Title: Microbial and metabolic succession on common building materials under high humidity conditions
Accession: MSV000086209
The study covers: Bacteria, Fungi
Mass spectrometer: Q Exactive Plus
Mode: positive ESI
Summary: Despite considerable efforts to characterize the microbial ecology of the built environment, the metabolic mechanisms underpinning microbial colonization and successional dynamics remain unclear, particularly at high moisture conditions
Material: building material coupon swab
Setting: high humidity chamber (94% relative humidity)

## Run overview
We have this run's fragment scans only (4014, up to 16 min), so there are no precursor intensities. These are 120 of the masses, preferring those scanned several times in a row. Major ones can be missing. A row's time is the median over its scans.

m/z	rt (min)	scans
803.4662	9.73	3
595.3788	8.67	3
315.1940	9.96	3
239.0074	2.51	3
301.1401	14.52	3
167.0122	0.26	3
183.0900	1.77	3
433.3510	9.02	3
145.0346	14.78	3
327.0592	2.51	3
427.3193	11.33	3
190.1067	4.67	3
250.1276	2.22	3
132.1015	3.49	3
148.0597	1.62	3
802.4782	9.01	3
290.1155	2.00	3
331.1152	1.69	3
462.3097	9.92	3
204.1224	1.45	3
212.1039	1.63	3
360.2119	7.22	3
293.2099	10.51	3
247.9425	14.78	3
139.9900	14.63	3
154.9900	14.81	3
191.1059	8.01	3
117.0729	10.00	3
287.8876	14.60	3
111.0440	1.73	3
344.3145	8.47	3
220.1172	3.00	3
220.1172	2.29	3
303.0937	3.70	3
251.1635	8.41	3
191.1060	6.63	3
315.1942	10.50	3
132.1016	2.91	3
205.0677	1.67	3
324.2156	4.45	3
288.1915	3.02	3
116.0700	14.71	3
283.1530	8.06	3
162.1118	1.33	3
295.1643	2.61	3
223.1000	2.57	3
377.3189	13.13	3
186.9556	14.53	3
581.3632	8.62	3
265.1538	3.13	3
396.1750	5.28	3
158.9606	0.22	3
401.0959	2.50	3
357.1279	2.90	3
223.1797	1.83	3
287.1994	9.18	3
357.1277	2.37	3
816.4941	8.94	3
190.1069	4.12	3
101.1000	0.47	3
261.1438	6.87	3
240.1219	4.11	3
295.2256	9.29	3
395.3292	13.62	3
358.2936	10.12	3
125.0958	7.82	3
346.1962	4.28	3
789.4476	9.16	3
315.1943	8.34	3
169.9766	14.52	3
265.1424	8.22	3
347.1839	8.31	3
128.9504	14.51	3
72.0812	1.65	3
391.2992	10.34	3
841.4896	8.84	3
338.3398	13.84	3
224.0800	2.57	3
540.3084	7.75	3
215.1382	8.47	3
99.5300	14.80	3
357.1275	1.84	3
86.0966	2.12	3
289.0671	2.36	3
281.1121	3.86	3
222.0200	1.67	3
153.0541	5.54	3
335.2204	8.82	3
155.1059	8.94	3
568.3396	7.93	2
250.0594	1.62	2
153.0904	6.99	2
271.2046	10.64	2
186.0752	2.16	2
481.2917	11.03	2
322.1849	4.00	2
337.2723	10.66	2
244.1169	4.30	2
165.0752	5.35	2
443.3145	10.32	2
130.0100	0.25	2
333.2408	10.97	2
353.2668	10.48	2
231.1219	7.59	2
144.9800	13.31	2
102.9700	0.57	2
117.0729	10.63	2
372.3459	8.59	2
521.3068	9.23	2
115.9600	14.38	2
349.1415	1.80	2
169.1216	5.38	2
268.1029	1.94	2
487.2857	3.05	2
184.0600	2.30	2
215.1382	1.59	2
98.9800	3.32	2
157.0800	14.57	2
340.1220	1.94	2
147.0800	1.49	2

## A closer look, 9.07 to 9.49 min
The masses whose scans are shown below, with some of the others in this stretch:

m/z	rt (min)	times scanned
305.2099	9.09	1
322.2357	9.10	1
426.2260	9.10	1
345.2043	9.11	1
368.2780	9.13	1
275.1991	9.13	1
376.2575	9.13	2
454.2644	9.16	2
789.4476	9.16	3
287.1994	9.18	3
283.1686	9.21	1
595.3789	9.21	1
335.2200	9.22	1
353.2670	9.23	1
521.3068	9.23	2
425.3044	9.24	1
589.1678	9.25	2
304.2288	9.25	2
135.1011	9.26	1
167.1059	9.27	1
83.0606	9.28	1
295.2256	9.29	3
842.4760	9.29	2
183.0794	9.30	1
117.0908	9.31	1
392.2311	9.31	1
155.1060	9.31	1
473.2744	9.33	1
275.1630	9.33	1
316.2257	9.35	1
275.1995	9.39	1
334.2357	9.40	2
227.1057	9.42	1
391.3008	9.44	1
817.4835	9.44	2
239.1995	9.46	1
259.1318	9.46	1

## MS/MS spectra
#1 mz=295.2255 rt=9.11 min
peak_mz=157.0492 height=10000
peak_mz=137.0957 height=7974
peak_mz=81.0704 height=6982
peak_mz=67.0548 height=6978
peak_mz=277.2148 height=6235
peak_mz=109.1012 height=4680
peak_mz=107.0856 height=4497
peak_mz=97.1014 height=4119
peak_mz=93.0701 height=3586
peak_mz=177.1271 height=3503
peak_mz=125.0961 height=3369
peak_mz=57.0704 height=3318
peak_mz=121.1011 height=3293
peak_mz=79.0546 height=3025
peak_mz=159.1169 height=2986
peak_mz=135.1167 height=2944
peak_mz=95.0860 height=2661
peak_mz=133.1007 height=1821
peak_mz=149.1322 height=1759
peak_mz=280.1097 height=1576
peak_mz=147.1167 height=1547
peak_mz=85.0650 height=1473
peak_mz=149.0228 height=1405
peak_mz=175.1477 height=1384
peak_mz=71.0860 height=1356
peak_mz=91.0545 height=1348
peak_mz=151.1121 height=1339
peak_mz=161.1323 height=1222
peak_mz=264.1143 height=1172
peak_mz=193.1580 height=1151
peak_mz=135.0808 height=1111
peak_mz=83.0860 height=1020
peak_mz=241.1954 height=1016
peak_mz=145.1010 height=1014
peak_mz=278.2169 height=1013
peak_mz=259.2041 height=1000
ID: Ion formula C18H31O3+; adduct and structure open.
Peak assignments: 277.2148 C18H29O2+ loss of H2O | 241.1954 C18H25+ loss of 3 H2O | 193.1580 C13H21O+ | 177.1271 C12H17O+ | 175.1477 C13H19+ | 161.1323 C12H17+ | 159.1169 C12H15+ | 151.1121 C10H15O+ | 149.1322 C11H17+ | 147.1167 C11H15+ | 145.1010 C11H13+ | 137.0957 C9H13O+ | 135.1167 C10H15+ | 135.0808 C9H11O+ | 133.1007 C10H13+ | 125.0961 C8H13O+ | 121.1011 C9H13+ | 109.1012 C8H13+ | 107.0856 C8H11+ | 97.1014 C7H13+ | 95.0860 C7H11+ | 93.0701 C7H9+ | 91.0545 C7H7+ | 85.0650 C5H9O+ | 83.0860 C6H11+ | 81.0704 C6H9+ | 79.0546 C6H7+ | 71.0860 C5H11+ | 67.0548 C5H7+ | 57.0704 C4H9+

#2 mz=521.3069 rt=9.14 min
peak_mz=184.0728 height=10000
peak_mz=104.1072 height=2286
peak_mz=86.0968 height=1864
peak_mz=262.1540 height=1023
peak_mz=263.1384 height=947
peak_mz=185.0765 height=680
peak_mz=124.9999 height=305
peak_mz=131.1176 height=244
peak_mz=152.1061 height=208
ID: Small ions: 104.1072 C5H14NO+, 86.0968 C5H12N+. Commonly read as 104.1072 (choline), though other structures fit. Formula: undetermined. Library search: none.

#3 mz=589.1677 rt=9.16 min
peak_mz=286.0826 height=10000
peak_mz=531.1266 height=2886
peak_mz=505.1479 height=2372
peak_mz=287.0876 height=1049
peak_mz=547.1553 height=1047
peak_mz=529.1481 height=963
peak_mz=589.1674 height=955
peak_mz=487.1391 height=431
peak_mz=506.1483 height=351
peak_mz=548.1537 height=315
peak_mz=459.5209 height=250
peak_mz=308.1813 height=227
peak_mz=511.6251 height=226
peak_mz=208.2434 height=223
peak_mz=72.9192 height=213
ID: Likely formula C32H28O11 ([M+H]+, ion C32H29O11+). Likely class: Naphthopyrans.
Chance of each structure for C32H28O11 [M+H]+: Aurasperone E, COc1cc(OC)c2c(O)c3c(=O)cc(C)oc3c(-c3c(OC)cc4cc5c(c(O)c4c3OC)C(=O)CC(C)(O)O5)c2c1 (7%) | Rubasperone F, COc1cc(OC)c2c(O)c3c(=O)cc(C)oc3c(-c3c(OC)cc(OC)c4c(O)c5c(cc34)OC(C)(O)CC5=O)c2c1 (6%) | 2-hydroxydihydronigerone, COc1cc(OC)c2c(O)c3c(c(-c4c5cc(OC)cc(OC)c5c(O)c5c(=O)cc(C)oc45)c2c1)OC(C)(O)CC3=O (5%) | other (82%)
Peak assignments: 589.1674 C32H29O11+ (precursor) | 531.1266 C29H23O10+ loss of C3H6O | 529.1481 C30H25O9+ loss of C2H4O2 | 505.1479 C28H25O9+ loss of C4H4O2 | 487.1391 C28H23O8+ | 286.0826 C16H14O5+•

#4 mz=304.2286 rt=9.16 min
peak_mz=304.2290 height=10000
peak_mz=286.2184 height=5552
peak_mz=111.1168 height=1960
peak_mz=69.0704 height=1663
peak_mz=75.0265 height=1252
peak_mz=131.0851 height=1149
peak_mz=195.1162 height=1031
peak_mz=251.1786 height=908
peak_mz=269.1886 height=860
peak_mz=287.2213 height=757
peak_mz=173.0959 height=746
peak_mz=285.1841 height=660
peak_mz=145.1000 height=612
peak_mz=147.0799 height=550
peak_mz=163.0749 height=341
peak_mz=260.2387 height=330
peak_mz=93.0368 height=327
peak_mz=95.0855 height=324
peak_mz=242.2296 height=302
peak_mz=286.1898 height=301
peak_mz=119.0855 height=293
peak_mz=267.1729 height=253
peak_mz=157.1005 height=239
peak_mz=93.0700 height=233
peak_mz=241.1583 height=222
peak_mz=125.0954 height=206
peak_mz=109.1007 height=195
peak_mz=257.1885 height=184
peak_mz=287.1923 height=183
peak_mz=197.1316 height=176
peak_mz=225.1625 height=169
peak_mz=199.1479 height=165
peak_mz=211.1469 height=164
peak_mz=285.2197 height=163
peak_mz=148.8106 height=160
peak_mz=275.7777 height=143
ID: Precursor loses H2O to 286.2184. Small ions: 119.0855 C9H11+, 111.1168 C8H15+, 95.0855 C7H11+, 69.0704 C5H9+. Candidate ion formulas, none certain: C16H34NO2S+ 0.16. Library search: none.

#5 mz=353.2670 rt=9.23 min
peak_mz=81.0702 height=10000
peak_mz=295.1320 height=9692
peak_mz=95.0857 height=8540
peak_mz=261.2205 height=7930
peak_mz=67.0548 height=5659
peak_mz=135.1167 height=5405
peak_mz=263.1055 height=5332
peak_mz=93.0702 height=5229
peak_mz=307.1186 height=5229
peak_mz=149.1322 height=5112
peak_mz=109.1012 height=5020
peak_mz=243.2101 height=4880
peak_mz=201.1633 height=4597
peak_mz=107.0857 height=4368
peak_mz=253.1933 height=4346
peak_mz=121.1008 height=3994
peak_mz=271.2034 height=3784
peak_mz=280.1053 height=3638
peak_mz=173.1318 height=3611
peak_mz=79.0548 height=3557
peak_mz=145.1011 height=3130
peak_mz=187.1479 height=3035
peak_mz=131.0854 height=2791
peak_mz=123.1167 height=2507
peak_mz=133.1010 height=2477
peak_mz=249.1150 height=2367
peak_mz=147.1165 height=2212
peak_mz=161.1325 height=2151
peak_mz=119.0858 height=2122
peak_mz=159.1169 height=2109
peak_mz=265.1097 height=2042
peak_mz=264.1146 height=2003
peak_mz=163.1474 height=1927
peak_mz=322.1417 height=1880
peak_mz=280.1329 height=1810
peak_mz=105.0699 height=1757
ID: Probably MG 18:3, C21H36O4, as [M+H]+.
Peak assignments: 261.2205 C18H29O+ loss of C3H8O3 | 243.2101 C18H27+ | 187.1479 C14H19+ | 173.1318 C13H17+ | 163.1474 C12H19+ | 161.1325 C12H17+ | 159.1169 C12H15+ | 149.1322 C11H17+ | 147.1165 C11H15+ | 145.1011 C11H13+ | 135.1167 C10H15+ | 133.1010 C10H13+ | 131.0854 C10H11+ | 123.1167 C9H15+ | 121.1008 C9H13+ | 119.0858 C9H11+ | 109.1012 C8H13+ | 107.0857 C8H11+ | 105.0699 C8H9+ | 95.0857 C7H11+ | 93.0702 C7H9+ | 81.0702 C6H9+ | 79.0548 C6H7+ | 67.0548 C5H7+

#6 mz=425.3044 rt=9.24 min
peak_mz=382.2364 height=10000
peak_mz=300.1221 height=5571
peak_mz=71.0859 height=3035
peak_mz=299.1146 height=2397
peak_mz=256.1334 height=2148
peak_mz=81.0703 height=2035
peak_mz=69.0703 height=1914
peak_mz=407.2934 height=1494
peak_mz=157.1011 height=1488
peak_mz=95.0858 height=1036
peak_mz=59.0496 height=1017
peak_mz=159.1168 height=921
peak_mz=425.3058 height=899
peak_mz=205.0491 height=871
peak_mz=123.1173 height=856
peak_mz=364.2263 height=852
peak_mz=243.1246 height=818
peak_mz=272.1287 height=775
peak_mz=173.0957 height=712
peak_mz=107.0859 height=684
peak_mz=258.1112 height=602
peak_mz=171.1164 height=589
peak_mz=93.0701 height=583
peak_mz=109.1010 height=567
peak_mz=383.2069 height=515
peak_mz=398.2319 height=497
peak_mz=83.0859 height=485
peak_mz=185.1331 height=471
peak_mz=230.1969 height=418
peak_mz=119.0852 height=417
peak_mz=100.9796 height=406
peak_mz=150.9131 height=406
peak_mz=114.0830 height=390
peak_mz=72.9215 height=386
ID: Small ions: 171.1164 C13H15+, 159.1168 C12H15+, 157.1011 C12H13+, 123.1173 C9H15+, 109.1010 C8H13+, 107.0859 C8H11+, 95.0858 C7H11+, 93.0701 C7H9+, 81.0703 C6H9+, 71.0859 C5H11+, 69.0703 C5H9+, 59.0496 C3H7O+. Formula: undetermined. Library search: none.

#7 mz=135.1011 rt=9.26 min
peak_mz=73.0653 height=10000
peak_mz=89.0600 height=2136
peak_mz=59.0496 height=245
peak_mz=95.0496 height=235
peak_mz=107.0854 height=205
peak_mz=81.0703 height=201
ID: [M+H]+ of C6H14O3, probably 2-(2-Ethoxyethoxy)ethanol, CCOCCOCCO. Likely class: Organooxygen compounds.
Chance of each structure for C6H14O3 [M+H]+: 2-(2-Ethoxyethoxy)ethanol, CCOCCOCCO (80%) | other (20%)
Peak assignments: 89.0600 C4H9O2+ loss of C2H6O | 73.0653 C4H9O+ (piece *CCOCC)

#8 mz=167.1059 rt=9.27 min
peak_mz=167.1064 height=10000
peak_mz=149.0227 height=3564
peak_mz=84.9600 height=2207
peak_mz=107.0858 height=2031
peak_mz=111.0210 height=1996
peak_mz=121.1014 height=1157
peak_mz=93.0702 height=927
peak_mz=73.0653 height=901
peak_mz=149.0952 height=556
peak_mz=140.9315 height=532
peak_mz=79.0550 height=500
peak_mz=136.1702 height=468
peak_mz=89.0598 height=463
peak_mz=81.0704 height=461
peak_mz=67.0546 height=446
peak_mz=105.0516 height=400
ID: Likely formula C10H14O2 ([M+H]+, ion C10H15O2+).

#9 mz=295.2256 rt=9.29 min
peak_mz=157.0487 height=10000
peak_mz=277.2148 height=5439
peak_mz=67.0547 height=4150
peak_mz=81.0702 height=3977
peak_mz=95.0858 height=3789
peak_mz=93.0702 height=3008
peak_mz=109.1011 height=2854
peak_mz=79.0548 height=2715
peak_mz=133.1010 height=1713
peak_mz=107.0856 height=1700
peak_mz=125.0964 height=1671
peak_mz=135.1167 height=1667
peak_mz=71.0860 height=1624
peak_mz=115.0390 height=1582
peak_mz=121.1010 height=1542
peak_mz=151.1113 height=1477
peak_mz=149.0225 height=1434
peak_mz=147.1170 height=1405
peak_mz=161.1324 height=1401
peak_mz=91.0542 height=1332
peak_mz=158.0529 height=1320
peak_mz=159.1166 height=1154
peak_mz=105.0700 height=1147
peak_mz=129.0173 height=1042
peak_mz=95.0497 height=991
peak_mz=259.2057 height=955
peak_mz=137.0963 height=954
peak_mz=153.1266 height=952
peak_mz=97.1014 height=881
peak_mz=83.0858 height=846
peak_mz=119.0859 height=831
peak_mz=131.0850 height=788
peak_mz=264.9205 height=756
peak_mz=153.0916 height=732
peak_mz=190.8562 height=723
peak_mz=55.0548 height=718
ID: Likely formula C18H30O3 ([M+H]+, ion C18H31O3+). Likely class: Fatty Acyls.
Peak assignments: 277.2148 C18H29O2+ loss of H2O | 259.2057 C18H27O+ loss of 2 H2O | 161.1324 C12H17+ | 159.1166 C12H15+ | 153.1266 C10H17O+ | 153.0916 C9H13O2+ | 151.1113 C10H15O+ | 147.1170 C11H15+ | 137.0963 C9H13O+ | 135.1167 C10H15+ | 133.1010 C10H13+ | 131.0850 C10H11+ | 125.0964 C8H13O+ | 121.1010 C9H13+ | 119.0859 C9H11+ | 115.0390 C5H7O3+ | 109.1011 C8H13+ | 107.0856 C8H11+ | 105.0700 C8H9+ | 97.1014 C7H13+ | 95.0858 C7H11+ | 95.0497 C6H7O+ | 93.0702 C7H9+ | 91.0542 C7H7+ | 83.0858 C6H11+ | 81.0702 C6H9+ | 79.0548 C6H7+ | 71.0860 C5H11+ | 67.0547 C5H7+ | 55.0548 C4H7+

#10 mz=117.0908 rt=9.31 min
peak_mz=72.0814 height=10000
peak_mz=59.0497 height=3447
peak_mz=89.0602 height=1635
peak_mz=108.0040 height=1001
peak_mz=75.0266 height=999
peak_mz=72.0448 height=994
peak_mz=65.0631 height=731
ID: Ion formula C6H13O2+; adduct and structure open. This scan alone may not settle the call. Some main peaks are unassigned, so the spectrum may be mixed.

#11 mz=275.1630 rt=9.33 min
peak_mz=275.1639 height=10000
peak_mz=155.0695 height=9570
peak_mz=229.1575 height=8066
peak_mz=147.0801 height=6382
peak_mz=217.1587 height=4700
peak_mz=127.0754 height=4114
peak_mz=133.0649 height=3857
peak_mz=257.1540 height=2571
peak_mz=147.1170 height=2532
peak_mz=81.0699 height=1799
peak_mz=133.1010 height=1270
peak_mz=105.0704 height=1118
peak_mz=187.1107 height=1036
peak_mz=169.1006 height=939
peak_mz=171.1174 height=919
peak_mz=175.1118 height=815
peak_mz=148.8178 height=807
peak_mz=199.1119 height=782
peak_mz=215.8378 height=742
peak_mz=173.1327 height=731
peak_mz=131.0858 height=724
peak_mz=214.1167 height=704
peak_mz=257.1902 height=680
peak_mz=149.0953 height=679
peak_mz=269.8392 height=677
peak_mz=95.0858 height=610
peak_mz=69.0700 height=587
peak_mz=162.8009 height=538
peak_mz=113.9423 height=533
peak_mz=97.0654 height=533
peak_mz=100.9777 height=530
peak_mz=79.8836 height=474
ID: Ion formula C17H23O3+; adduct and structure open.
Peak assignments: 275.1639 C17H23O3+ (precursor) | 257.1540 C17H21O2+ loss of H2O | 229.1575 C16H21O+ loss of CH2O2 | 217.1587 C15H21O+ loss of C2H2O2 | 199.1119 C14H15O+ loss of C3H8O2 | 187.1107 C13H15O+ loss of C4H8O2 | 175.1118 C12H15O+ | 173.1327 C13H17+ | 171.1174 C13H15+ | 169.1006 C13H13+ | 155.0695 C8H11O3+ | 149.0953 C10H13O+ | 147.1170 C11H15+ | 147.0801 C10H11O+ | 133.1010 C10H13+ | 133.0649 C9H9O+ | 131.0858 C10H11+ | 127.0754 C7H11O2+ | 105.0704 C8H9+ | 97.0654 C6H9O+ | 95.0858 C7H11+ | 81.0699 C6H9+ | 69.0700 C5H9+

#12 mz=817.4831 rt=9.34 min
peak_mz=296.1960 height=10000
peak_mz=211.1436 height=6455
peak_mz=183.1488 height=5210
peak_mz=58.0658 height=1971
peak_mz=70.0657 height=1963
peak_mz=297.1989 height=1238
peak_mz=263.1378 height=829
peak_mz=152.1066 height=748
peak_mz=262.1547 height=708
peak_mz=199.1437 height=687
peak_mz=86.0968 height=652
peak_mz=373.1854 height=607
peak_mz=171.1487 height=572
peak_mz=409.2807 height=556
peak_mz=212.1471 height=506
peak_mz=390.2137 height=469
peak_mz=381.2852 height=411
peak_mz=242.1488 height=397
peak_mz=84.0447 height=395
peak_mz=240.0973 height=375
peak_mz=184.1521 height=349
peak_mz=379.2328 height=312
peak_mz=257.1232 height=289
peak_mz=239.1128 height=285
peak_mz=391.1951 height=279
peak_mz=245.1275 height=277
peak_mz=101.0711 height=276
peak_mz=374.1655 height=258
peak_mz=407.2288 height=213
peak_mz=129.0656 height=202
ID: Small ions: 152.1066 C9H14NO+, 86.0968 C5H12N+, 70.0657 C4H8N+. Commonly read as 70.0657 (proline immonium), though other structures fit. Formula: undetermined. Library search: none.

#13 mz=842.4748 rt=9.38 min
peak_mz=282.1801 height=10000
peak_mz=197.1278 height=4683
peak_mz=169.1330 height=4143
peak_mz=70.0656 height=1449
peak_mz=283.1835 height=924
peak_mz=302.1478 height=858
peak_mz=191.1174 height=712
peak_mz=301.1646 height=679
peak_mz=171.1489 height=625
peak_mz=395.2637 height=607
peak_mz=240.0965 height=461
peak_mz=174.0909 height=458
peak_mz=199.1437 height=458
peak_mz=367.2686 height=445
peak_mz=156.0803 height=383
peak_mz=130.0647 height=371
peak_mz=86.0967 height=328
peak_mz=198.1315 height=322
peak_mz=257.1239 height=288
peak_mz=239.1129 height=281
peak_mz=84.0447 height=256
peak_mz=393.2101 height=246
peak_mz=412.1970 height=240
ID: Small ions: 171.1489 C9H19N2O+, 70.0656 C4H8N+. Formula: undetermined. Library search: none.

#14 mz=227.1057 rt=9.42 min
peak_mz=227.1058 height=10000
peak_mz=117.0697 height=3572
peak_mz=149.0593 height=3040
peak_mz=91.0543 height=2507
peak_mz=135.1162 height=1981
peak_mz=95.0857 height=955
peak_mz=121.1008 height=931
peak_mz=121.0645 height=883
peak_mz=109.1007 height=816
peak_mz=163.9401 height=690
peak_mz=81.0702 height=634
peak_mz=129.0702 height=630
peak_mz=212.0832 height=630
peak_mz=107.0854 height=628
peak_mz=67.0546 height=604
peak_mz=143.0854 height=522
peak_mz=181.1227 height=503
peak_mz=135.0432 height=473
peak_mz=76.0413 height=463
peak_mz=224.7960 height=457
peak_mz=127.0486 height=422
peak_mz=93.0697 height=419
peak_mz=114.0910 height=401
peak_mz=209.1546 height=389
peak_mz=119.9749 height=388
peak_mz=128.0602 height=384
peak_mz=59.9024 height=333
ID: Ion formula C15H15O2+; adduct and structure open.
Peak assignments: 227.1058 C15H15O2+ (precursor) | 212.0832 C14H12O2+• | 149.0593 C9H9O2+ loss of C6H6 | 143.0854 C11H11+ loss of C4H4O2 | 135.0432 C8H7O2+ loss of C7H8 | 129.0702 C10H9+ loss of C5H6O2 | 121.0645 C8H9O+ | 117.0697 C9H9+ | 107.0854 C8H11+ | 95.0857 C7H11+ | 93.0697 C7H9+ | 91.0543 C7H7+ | 81.0702 C6H9+ | 67.0546 C5H7+

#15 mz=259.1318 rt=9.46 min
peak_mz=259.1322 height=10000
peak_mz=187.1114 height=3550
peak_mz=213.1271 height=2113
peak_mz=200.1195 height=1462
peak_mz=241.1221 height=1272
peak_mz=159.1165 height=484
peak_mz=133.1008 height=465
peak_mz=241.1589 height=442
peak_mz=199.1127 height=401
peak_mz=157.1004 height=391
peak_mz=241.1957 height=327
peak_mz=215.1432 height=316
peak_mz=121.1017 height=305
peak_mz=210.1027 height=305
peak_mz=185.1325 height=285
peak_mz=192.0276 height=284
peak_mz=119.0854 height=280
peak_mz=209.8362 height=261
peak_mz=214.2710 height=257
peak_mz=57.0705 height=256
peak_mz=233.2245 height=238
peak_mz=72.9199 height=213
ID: Ion formula C16H19O3+; adduct and structure open.
Peak assignments: 259.1322 C16H19O3+ (precursor) | 241.1221 C16H17O2+ loss of H2O | 215.1432 C15H19O+ loss of CO2 | 213.1271 C15H17O+ loss of CH2O2 | 200.1195 C14H16O+• | 187.1114 C13H15O+ loss of C3H4O2 | 185.1325 C14H17+ loss of C2H2O3 | 159.1165 C12H15+ | 157.1004 C12H13+ | 133.1008 C10H13+ | 121.1017 C9H13+ | 119.0854 C9H11+ | 57.0705 C4H9+

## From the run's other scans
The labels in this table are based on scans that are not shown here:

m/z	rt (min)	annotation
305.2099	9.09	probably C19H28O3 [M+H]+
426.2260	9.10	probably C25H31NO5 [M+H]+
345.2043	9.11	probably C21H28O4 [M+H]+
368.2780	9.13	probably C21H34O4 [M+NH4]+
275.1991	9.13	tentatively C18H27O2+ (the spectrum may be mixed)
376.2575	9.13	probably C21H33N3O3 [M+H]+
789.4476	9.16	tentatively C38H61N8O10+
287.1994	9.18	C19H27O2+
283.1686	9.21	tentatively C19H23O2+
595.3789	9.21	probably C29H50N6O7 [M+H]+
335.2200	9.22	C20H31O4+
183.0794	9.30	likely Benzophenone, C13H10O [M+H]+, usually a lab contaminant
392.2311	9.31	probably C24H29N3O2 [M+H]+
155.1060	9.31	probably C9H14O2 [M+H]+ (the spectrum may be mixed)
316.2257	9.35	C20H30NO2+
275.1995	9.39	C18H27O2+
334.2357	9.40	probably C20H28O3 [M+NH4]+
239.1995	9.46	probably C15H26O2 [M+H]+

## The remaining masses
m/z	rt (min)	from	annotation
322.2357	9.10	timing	probably [M+NH4]+ of the molecule that gives 305.2099 (C19H28O3)
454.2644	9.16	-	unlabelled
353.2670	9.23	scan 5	likely MG 18:3, C21H36O4 [M+H]+
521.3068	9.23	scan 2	unlabelled
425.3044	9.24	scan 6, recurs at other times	unlabelled (perhaps background, or a peak's tail)
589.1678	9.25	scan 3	probably C32H28O11 [M+H]+
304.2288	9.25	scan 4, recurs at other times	unlabelled (perhaps background, or a peak's tail)
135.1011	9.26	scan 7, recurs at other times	likely 2-(2-Ethoxyethoxy)ethanol, C6H14O3 [M+H]+, usually a lab contaminant (perhaps background, or a peak's tail)
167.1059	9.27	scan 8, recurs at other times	probably C10H14O2 [M+H]+ (perhaps background, or a peak's tail)
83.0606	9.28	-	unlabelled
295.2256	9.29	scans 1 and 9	probably C18H30O3 [M+H]+
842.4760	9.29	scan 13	unlabelled
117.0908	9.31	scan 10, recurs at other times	probably C6H13O2+ (the spectrum may be mixed) (perhaps background, or a peak's tail)
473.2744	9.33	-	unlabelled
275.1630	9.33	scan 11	C17H23O3+
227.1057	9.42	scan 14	C15H15O2+
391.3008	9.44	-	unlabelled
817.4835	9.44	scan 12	unlabelled
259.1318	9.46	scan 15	C16H19O3+

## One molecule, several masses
- At 9.09 min, 2 masses probably come from one molecule, C19H28O3: 305.2099 [M+H]+ and 322.2357 [M+NH4]+.